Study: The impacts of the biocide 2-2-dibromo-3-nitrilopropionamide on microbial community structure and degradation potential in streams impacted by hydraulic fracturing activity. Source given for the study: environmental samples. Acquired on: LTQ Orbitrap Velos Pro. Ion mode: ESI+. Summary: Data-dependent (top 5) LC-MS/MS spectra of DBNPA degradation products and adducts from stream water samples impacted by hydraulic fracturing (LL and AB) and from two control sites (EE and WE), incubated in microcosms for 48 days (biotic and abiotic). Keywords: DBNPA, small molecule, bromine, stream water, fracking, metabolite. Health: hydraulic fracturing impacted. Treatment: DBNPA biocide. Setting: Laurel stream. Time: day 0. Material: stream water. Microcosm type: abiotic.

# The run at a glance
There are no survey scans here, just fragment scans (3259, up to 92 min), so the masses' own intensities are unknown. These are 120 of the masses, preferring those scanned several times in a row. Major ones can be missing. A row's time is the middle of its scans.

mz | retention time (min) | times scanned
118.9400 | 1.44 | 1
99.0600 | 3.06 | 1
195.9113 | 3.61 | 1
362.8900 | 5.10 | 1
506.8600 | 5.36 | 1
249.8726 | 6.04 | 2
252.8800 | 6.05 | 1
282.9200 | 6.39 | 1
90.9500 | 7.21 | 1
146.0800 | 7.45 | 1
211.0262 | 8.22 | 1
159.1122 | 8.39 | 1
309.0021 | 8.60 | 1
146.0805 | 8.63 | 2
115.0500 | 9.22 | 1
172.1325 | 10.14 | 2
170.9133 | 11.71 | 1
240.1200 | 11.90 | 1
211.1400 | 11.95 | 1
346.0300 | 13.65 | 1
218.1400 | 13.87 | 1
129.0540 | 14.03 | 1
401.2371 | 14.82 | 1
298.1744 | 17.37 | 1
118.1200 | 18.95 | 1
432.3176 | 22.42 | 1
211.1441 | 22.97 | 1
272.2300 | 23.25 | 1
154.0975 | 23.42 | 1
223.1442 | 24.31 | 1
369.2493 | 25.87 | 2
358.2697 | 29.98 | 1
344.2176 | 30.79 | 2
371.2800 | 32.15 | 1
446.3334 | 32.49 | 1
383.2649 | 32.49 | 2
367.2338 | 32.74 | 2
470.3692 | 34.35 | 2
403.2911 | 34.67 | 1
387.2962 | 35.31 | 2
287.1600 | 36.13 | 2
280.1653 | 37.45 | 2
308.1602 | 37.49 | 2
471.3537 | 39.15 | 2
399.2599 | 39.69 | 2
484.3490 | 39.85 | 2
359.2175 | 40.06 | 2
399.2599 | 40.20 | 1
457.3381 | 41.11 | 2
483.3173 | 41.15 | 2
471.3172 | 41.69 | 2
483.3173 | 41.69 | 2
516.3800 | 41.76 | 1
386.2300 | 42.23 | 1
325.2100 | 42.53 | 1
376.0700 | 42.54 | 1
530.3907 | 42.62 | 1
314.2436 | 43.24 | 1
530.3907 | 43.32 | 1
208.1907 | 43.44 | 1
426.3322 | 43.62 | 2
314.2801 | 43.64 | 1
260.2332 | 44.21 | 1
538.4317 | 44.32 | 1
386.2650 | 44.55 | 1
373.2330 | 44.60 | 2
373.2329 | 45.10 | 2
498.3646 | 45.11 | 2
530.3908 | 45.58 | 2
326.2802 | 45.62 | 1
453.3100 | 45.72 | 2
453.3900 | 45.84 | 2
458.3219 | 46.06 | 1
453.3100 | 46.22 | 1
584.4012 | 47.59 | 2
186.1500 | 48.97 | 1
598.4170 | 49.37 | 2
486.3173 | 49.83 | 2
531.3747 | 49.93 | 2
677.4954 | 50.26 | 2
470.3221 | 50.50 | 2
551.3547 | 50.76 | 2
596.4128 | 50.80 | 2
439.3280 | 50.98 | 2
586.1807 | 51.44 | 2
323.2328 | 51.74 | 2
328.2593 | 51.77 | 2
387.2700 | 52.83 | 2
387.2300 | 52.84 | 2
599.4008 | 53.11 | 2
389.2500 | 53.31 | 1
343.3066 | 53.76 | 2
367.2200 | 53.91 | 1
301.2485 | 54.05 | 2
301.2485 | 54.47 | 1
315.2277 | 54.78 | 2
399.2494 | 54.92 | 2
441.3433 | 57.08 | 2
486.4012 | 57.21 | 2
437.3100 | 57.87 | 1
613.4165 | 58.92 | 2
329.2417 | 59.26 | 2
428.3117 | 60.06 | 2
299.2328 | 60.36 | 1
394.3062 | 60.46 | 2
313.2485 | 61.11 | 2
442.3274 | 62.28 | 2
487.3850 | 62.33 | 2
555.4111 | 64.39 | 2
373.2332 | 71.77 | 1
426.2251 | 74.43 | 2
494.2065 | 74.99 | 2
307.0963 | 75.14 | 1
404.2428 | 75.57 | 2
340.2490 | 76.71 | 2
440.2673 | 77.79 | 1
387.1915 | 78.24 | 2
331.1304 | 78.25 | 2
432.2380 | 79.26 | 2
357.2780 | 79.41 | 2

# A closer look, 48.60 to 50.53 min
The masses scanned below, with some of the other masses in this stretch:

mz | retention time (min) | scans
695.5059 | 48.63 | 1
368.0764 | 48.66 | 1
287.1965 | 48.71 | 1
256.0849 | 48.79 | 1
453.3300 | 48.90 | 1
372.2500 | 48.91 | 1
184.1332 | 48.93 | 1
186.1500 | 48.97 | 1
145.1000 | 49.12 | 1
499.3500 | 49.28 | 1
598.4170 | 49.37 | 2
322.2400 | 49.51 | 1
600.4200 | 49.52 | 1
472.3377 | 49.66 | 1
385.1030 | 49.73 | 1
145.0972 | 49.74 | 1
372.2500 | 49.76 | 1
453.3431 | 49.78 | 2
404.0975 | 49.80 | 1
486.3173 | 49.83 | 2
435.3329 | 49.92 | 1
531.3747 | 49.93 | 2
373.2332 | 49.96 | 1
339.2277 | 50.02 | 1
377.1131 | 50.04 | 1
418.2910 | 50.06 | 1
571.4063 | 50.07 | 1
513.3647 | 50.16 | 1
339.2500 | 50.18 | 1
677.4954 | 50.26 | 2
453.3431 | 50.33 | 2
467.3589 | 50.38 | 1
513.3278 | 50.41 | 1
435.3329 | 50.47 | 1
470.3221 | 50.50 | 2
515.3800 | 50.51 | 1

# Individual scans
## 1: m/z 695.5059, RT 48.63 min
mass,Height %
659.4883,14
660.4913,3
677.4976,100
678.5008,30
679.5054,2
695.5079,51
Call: Best ion formula, uncertain: C36H67N6O7+. (p = 0.65).
Peaks:
695.5079 C36H67N6O7+ precursor
677.4976 C36H65N6O6+ (H2O lost)
659.4883 C36H63N6O5+ (2 H2O lost)

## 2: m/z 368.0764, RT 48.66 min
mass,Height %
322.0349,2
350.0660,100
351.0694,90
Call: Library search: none. Tentative formulas, best first: C14H19KNO8+, score 0.10. Precursor loses H2O to 350.0660.

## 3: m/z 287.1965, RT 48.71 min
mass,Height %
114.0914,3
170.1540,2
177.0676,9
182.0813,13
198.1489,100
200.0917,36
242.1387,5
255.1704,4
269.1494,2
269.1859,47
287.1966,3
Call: C14H27N2O4+; most likely C14H26N2O4 as [M+H]+. No structure assigned. (p = 0.94). Class: Carboxylic acids and derivatives.
Peaks:
287.1966 C14H27N2O4+ precursor
269.1859 C14H25N2O3+ (H2O lost)
242.1387 C12H20NO4+ (C2H7N lost)
200.0917 C9H14NO4+ (C5H13N lost)
198.1489 C11H20NO2+ (C3H7NO2 lost)

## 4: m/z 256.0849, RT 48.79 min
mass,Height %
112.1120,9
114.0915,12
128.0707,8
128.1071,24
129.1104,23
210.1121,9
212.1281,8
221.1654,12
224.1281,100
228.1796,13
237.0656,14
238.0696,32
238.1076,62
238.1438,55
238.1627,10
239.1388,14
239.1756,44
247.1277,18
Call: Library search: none. No confident formula. Fragments with one fitting formula: 112.1120 C7H14N+.

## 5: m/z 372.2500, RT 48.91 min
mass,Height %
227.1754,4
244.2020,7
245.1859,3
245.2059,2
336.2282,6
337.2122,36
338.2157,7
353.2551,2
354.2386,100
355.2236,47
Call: C18H34N3O5+; most likely C18H33N3O5 as [M+H]+. No structure assigned. (p = 0.78).
Peaks:
355.2236 C18H31N2O5+ (NH3 lost)
354.2386 C18H32N3O4+ (H2O lost)
337.2122 C18H29N2O4+ (H2O + NH3 lost)
336.2282 C18H30N3O3+ (2 H2O lost)
244.2020 C12H26N3O2+

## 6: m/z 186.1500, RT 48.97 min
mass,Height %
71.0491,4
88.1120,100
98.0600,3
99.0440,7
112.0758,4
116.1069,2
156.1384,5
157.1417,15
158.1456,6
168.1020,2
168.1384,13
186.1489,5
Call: C10H20NO2+; most likely C10H19NO2 as [M+H]+. No structure assigned. (p = 0.95).
Peaks:
186.1489 C10H20NO2+ precursor
168.1384 C10H18NO+ (H2O lost)
156.1384 C9H18NO+ (CH2O lost)
112.0758 C6H10NO+ (C4H10O lost)
99.0440 C5H7O2+ (C5H13N lost)
88.1120 C5H14N+ (C5H6O2 lost)
Candidates for C10H19NO2 [M+H]+, with the chance of each:
N-(2-methylbutyl)-4-oxopentanamide, CCC(C)CNC(=O)CCC(C)=O: 0.15
4-oxo-N-pentylpentanamide, CCCCCNC(=O)CCC(C)=O: 0.06
not listed: 0.79

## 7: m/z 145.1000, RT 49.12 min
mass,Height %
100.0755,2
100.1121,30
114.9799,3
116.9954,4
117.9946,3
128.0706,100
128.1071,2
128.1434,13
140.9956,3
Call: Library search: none. No confident formula.

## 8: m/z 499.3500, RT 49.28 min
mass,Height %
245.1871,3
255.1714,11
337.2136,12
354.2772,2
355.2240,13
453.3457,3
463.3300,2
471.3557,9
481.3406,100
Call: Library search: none. Tentative formulas, best first: C28H48N2NaO4+, score 0.33; C23H52N2O7P+, score 0.21; C25H47N4O6+, score 0.19. Precursor loses H2O to 481.3406.

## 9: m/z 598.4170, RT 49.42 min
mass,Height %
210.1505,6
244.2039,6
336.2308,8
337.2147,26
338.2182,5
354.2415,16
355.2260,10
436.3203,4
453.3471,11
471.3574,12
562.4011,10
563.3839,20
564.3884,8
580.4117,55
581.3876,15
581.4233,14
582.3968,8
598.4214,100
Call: C30H56N5O7+; most likely C30H55N5O7 as [M+H]+. No structure assigned.

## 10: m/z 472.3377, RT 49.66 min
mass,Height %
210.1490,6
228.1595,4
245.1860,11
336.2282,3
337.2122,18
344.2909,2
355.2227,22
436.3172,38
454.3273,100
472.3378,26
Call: C24H46N3O6+; most likely C24H45N3O6 as [M+H]+. No structure assigned. (p = 0.91).
Peaks:
472.3378 C24H46N3O6+ precursor
454.3273 C24H44N3O5+ (H2O lost)
436.3172 C24H42N3O4+ (2 H2O lost)
355.2227 C18H31N2O5+
245.1860 C12H25N2O3+
228.1595 C12H22NO3+
210.1490 C12H20NO2+

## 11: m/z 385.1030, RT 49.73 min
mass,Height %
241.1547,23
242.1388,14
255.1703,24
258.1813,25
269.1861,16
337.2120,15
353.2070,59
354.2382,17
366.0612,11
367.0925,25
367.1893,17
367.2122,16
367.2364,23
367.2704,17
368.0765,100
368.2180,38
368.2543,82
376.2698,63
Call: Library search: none. No confident formula. Precursor loses NH3 to 368.0765, H2O to 367.0925.

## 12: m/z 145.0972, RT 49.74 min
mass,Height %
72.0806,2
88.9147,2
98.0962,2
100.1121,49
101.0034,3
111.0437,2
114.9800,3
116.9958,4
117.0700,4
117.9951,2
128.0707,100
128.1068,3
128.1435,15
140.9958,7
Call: Tentatively Adipamide, NC(=O)CCCCC(N)=O (C6H12N2O2, [M+H]+). (p = 0.64).
Peaks:
128.0707 C6H10NO2+ (NH3 lost)
Candidates for C6H12N2O2 [M+H]+, with the chance of each:
Adipamide, NC(=O)CCCCC(N)=O: 0.64
not listed: 0.36

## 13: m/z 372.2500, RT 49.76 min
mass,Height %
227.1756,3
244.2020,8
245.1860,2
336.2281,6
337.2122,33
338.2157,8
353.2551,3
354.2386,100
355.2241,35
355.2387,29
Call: C18H34N3O5+; most likely C18H33N3O5 as [M+H]+. No structure assigned. (p = 0.77).
Peaks:
355.2241 C18H31N2O5+ (NH3 lost)
354.2386 C18H32N3O4+ (H2O lost)
337.2122 C18H29N2O4+ (H2O + NH3 lost)
336.2281 C18H30N3O3+ (2 H2O lost)
244.2020 C12H26N3O2+

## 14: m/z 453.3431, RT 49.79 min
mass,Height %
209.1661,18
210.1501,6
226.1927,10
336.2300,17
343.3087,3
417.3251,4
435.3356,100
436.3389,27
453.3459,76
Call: Tentatively O=C1CCCCC(=O)NCCCCCCNC(=O)CCCCC(=O)NCCCCCCN1 (C24H44N4O4, [M+H]+). (p = 0.65). Class: Lactams.
Peaks:
453.3459 C24H45N4O4+ precursor
435.3356 C24H43N4O3+ (H2O lost)
210.1501 C12H20NO2+
209.1661 C12H21N2O+
Candidates for C24H44N4O4 [M+H]+, with the chance of each:
O=C1CCCCC(=O)NCCCCCCNC(=O)CCCCC(=O)NCCCCCCN1: 0.65
O=C1CCCCCNC(=O)CCCCCNC(=O)CCCCCNC(=O)CCCCCN1: 0.08
not listed: 0.27

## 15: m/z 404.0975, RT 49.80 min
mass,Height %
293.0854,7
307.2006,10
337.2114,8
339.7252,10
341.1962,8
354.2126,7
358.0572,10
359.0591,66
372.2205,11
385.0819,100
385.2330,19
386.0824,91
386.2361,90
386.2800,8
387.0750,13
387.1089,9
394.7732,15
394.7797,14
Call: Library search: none. No confident formula. Precursor loses C2H6O to 358.0572.

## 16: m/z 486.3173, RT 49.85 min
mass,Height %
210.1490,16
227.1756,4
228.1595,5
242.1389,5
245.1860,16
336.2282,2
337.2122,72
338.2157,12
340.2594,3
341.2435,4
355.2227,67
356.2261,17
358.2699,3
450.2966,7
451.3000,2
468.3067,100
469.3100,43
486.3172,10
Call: C24H44N3O7+; most likely C24H43N3O7 as [M+H]+. No structure assigned. (p = 0.99).
Peaks:
486.3172 C24H44N3O7+ precursor
468.3067 C24H42N3O6+ (H2O lost)
450.2966 C24H40N3O5+ (2 H2O lost)
355.2227 C18H31N2O5+
341.2435 C18H33N2O4+
337.2122 C18H29N2O4+
245.1860 C12H25N2O3+
242.1389 C12H20NO4+
228.1595 C12H22NO3+
227.1756 C12H23N2O2+
210.1490 C12H20NO2+
Candidates for C24H43N3O7 [M+H]+, with the chance of each:
O=C(O)CCCCCNC(=O)CCCCCNC(=O)CCCCCNC(=O)CCCCC(=O)O: 0.25
not listed: 0.75

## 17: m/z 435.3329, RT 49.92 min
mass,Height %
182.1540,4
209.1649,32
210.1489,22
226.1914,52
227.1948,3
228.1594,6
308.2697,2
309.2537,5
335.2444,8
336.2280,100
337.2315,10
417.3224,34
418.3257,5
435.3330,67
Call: Best ion formula, uncertain: C24H43N4O3+. May be an in-source fragment. (p = 0.64).
Peaks:
435.3330 C24H43N4O3+ precursor
417.3224 C24H41N4O2+ (H2O lost)
336.2280 C18H30N3O3+ (C6H13N lost)
335.2444 C18H31N4O2+
309.2537 C18H33N2O2+
228.1594 C12H22NO3+
226.1914 C12H24N3O+
210.1489 C12H20NO2+
209.1649 C12H21N2O+

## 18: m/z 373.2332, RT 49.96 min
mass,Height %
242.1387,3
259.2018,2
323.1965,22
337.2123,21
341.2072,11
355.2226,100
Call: C18H33N2O6+; most likely C18H32N2O6 as [M+H]+. No structure assigned. (p = 0.96).
Peaks:
355.2226 C18H31N2O5+ (H2O lost)
341.2072 C17H29N2O5+ (CH4O lost)
337.2123 C18H29N2O4+ (2 H2O lost)
323.1965 C17H27N2O4+
Candidates for C18H32N2O6 [M+H]+, with the chance of each:
O=C(O)CCCCC(=O)NCCCCCCNC(=O)CCCCC(=O)O: 0.23
O=C(O)CCCCCNC(=O)CCCCCNC(=O)CCCCC(=O)O (in silico): 0.13
not listed: 0.64

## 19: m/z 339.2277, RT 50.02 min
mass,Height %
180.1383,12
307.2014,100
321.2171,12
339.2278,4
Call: C18H31N2O4+; most likely C18H30N2O4 as [M+H]+. No structure assigned. (p = 0.77).
Peaks:
339.2278 C18H31N2O4+ precursor
321.2171 C18H29N2O3+ (H2O lost)
307.2014 C17H27N2O3+ (CH4O lost)
180.1383 C11H18NO+
Candidates for C18H30N2O4 [M+H]+, with the chance of each:
COCCN1C(=O)CC2C(CNC(=O)C3CCOCC3)C(C)CC21: 0.16
not listed: 0.84

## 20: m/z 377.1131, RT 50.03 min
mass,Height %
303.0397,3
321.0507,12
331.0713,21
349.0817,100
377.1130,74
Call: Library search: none. Tentative formulas, best first: C21H17N2O5+, score 0.35; C19H22O6P+, score 0.08. Precursor loses C2H4 to 349.0817, C2H6O to 331.0713, C4H8 to 321.0507.

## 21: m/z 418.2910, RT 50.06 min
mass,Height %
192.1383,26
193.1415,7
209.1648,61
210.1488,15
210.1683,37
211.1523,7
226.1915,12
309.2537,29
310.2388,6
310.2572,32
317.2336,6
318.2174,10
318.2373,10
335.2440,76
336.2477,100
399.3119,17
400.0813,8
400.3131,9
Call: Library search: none. Tentative formulas, best first: C20H40N3O6+, score 0.12.

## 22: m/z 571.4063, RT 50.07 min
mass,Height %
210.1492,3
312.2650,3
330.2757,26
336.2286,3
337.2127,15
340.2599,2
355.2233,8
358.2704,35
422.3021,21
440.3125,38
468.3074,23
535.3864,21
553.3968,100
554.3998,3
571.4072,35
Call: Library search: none. Tentative formulas, best first: C29H55N4O7+, score 0.57. If right, neutral C29H54N4O7, [M+H]+. If C29H55N4O7+: peaks explained: 553.3968 C29H53N4O6+, 535.3864 C29H51N4O5+, 468.3074 C24H42N3O6+, 440.3125 C23H42N3O5+, 422.3021 C23H40N3O4+, 358.2704 C18H36N3O4+, 355.2233 C18H31N2O5+, 337.2127 C18H29N2O4+, 330.2757 C17H36N3O3+. Precursor loses H2O to 553.3968, 2 H2O to 535.3864.

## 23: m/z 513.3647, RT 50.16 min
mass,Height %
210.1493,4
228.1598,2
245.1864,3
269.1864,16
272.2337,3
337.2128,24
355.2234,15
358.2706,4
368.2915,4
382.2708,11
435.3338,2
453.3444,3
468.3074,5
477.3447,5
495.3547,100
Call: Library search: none. Tentative formulas, best first: C29H50N2NaO4+, score 0.82; C26H49N4O6+, score 0.17. If right, neutral C29H50N2O4, [M+Na]+. If C29H50N2NaO4+: peaks explained: 495.3547 C29H48N2NaO3+, 468.3074 C27H43NNaO4+, 382.2708 C23H37NNaO2+, 355.2234 C21H32NaO3+, 210.1493 C12H20NO2+. Precursor loses H2O to 495.3547.

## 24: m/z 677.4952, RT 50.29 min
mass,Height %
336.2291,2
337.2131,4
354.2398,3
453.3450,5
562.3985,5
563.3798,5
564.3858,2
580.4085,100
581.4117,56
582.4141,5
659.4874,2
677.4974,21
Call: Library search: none. Tentative formulas, best first: C35H69N2O10+, score 0.60. If right, neutral C35H68N2O10, [M+H]+.

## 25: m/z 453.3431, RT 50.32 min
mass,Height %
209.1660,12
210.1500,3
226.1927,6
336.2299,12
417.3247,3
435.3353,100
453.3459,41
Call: Tentatively O=C1CCCCC(=O)NCCCCCCNC(=O)CCCCC(=O)NCCCCCCN1 (C24H44N4O4, [M+H]+). (p = 0.64). Class: Lactams.
Peaks:
453.3459 C24H45N4O4+ precursor
435.3353 C24H43N4O3+ (H2O lost)
209.1660 C12H21N2O+
Candidates for C24H44N4O4 [M+H]+, with the chance of each:
O=C1CCCCC(=O)NCCCCCCNC(=O)CCCCC(=O)NCCCCCCN1: 0.64
O=C1CCCCCNC(=O)CCCCCNC(=O)CCCCCNC(=O)CCCCCN1: 0.08
not listed: 0.28

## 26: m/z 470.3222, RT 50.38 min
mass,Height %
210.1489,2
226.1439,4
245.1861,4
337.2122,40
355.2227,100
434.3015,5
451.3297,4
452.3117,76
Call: C24H44N3O6+; most likely C24H43N3O6 as [M+H]+. No structure assigned. (p = 0.87).
Peaks:
452.3117 C24H42N3O5+ (H2O lost)
434.3015 C24H40N3O4+ (2 H2O lost)
355.2227 C18H31N2O5+
337.2122 C18H29N2O4+
245.1861 C12H25N2O3+

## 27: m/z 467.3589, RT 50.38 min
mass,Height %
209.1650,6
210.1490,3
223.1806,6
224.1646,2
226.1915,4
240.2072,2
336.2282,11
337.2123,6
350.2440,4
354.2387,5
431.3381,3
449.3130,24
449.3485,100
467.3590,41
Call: C25H47N4O4+; most likely C25H46N4O4 as [M+H]+. No structure assigned. (p = 0.94). Class: Lactams.
Peaks:
467.3590 C25H47N4O4+ precursor
449.3485 C25H45N4O3+ (H2O lost)
354.2387 C18H32N3O4+
350.2440 C19H32N3O3+
337.2123 C18H29N2O4+
336.2282 C18H30N3O3+
223.1806 C13H23N2O+
209.1650 C12H21N2O+
Candidates for C25H46N4O4 [M+H]+, with the chance of each:
O=C1CCCCCC(=O)NCCCCCCNC(=O)CCCCC(=O)NCCCCCCN1 (in silico): 0.07
O=C1CCCCC(=O)NCCCCCCNC(=O)CCCCC(=O)NCCCCCCCN1 (in silico): 0.03
not listed: 0.90

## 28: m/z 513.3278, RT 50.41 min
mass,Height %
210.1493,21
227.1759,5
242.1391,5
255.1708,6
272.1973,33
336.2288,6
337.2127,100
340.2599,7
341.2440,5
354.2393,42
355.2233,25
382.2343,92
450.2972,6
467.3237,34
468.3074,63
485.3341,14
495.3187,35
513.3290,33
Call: C25H45N4O7+; most likely C25H44N4O7 as [M+H]+. No structure assigned. (p = 0.99).
Peaks:
513.3290 C25H45N4O7+ precursor
495.3187 C25H43N4O6+ (H2O lost)
485.3341 C24H45N4O6+ (CO lost)
468.3074 C24H42N3O6+ (CH3NO lost)
467.3237 C24H43N4O5+ (CH2O2 lost)
450.2972 C24H40N3O5+ (CH5NO2 lost)
382.2343 C19H32N3O5+
355.2233 C18H31N2O5+
354.2393 C18H32N3O4+
341.2440 C18H33N2O4+
340.2599 C18H34N3O3+
337.2127 C18H29N2O4+
336.2288 C18H30N3O3+
272.1973 C13H26N3O3+
255.1708 C13H23N2O3+
242.1391 C12H20NO4+
227.1759 C12H23N2O2+
210.1493 C12H20NO2+

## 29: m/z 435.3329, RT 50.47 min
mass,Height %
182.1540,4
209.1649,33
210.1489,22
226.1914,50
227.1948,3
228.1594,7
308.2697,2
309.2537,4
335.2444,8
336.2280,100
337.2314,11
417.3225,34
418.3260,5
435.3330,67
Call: Best ion formula, uncertain: C24H43N4O3+. This ion alone may not settle the call. (p = 0.65).
Peaks:
435.3330 C24H43N4O3+ precursor
417.3225 C24H41N4O2+ (H2O lost)
336.2280 C18H30N3O3+ (C6H13N lost)
335.2444 C18H31N4O2+
309.2537 C18H33N2O2+
228.1594 C12H22NO3+
226.1914 C12H24N3O+
210.1489 C12H20NO2+
209.1649 C12H21N2O+

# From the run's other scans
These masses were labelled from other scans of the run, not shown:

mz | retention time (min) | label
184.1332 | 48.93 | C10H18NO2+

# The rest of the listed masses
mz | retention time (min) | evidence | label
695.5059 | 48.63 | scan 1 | tentatively C36H67N6O7+
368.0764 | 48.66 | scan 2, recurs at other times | unassigned (perhaps background, or a peak's tail)
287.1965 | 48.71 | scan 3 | probably C14H26N2O4 [M+H]+
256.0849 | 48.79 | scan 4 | unassigned
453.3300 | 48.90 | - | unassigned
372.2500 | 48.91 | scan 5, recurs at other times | probably C18H33N3O5 [M+H]+ (perhaps background, or a peak's tail)
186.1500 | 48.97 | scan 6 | probably C10H19NO2 [M+H]+
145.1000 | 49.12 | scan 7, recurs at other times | unassigned (perhaps background, or a peak's tail)
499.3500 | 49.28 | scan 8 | unassigned
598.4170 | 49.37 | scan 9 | probably C30H55N5O7 [M+H]+
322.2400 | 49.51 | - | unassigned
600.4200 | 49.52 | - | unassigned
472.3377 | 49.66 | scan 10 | probably C24H45N3O6 [M+H]+
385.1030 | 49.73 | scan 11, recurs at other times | unassigned (perhaps background, or a peak's tail)
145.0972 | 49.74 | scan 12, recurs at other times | tentatively Adipamide, C6H12N2O2 [M+H]+ (perhaps background, or a peak's tail)
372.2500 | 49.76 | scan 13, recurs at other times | probably C18H33N3O5 [M+H]+ (perhaps background, or a peak's tail)
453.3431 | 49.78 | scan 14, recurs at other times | tentatively O=C1CCCCC(=O)NCCCCCCNC(=O)CCCCC(=O)NCCCCCCN1, C24H44N4O4 [M+H]+, usually a lab contaminant (perhaps background, or a peak's tail)
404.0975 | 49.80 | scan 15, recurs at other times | unassigned (perhaps background, or a peak's tail)
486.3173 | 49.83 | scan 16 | probably C24H43N3O7 [M+H]+
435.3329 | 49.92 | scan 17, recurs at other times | tentatively C24H43N4O3+ (perhaps background, or a peak's tail)
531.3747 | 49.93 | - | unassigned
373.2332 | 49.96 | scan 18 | probably C18H32N2O6 [M+H]+
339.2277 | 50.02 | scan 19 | probably C18H30N2O4 [M+H]+
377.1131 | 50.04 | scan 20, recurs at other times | unassigned (perhaps background, or a peak's tail)
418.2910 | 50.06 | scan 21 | unassigned
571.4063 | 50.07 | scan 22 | unassigned
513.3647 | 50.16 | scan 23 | unassigned
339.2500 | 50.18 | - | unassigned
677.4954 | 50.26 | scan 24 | unassigned
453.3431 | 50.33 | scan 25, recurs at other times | tentatively O=C1CCCCC(=O)NCCCCCCNC(=O)CCCCC(=O)NCCCCCCN1, C24H44N4O4 [M+H]+, usually a lab contaminant (perhaps background, or a peak's tail)
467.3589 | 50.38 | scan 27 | probably C25H46N4O4 [M+H]+
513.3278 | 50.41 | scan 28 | probably C25H44N4O7 [M+H]+
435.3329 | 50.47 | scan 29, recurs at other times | tentatively C24H43N4O3+ (perhaps background, or a peak's tail)
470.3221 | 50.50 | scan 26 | probably C24H43N3O6 [M+H]+
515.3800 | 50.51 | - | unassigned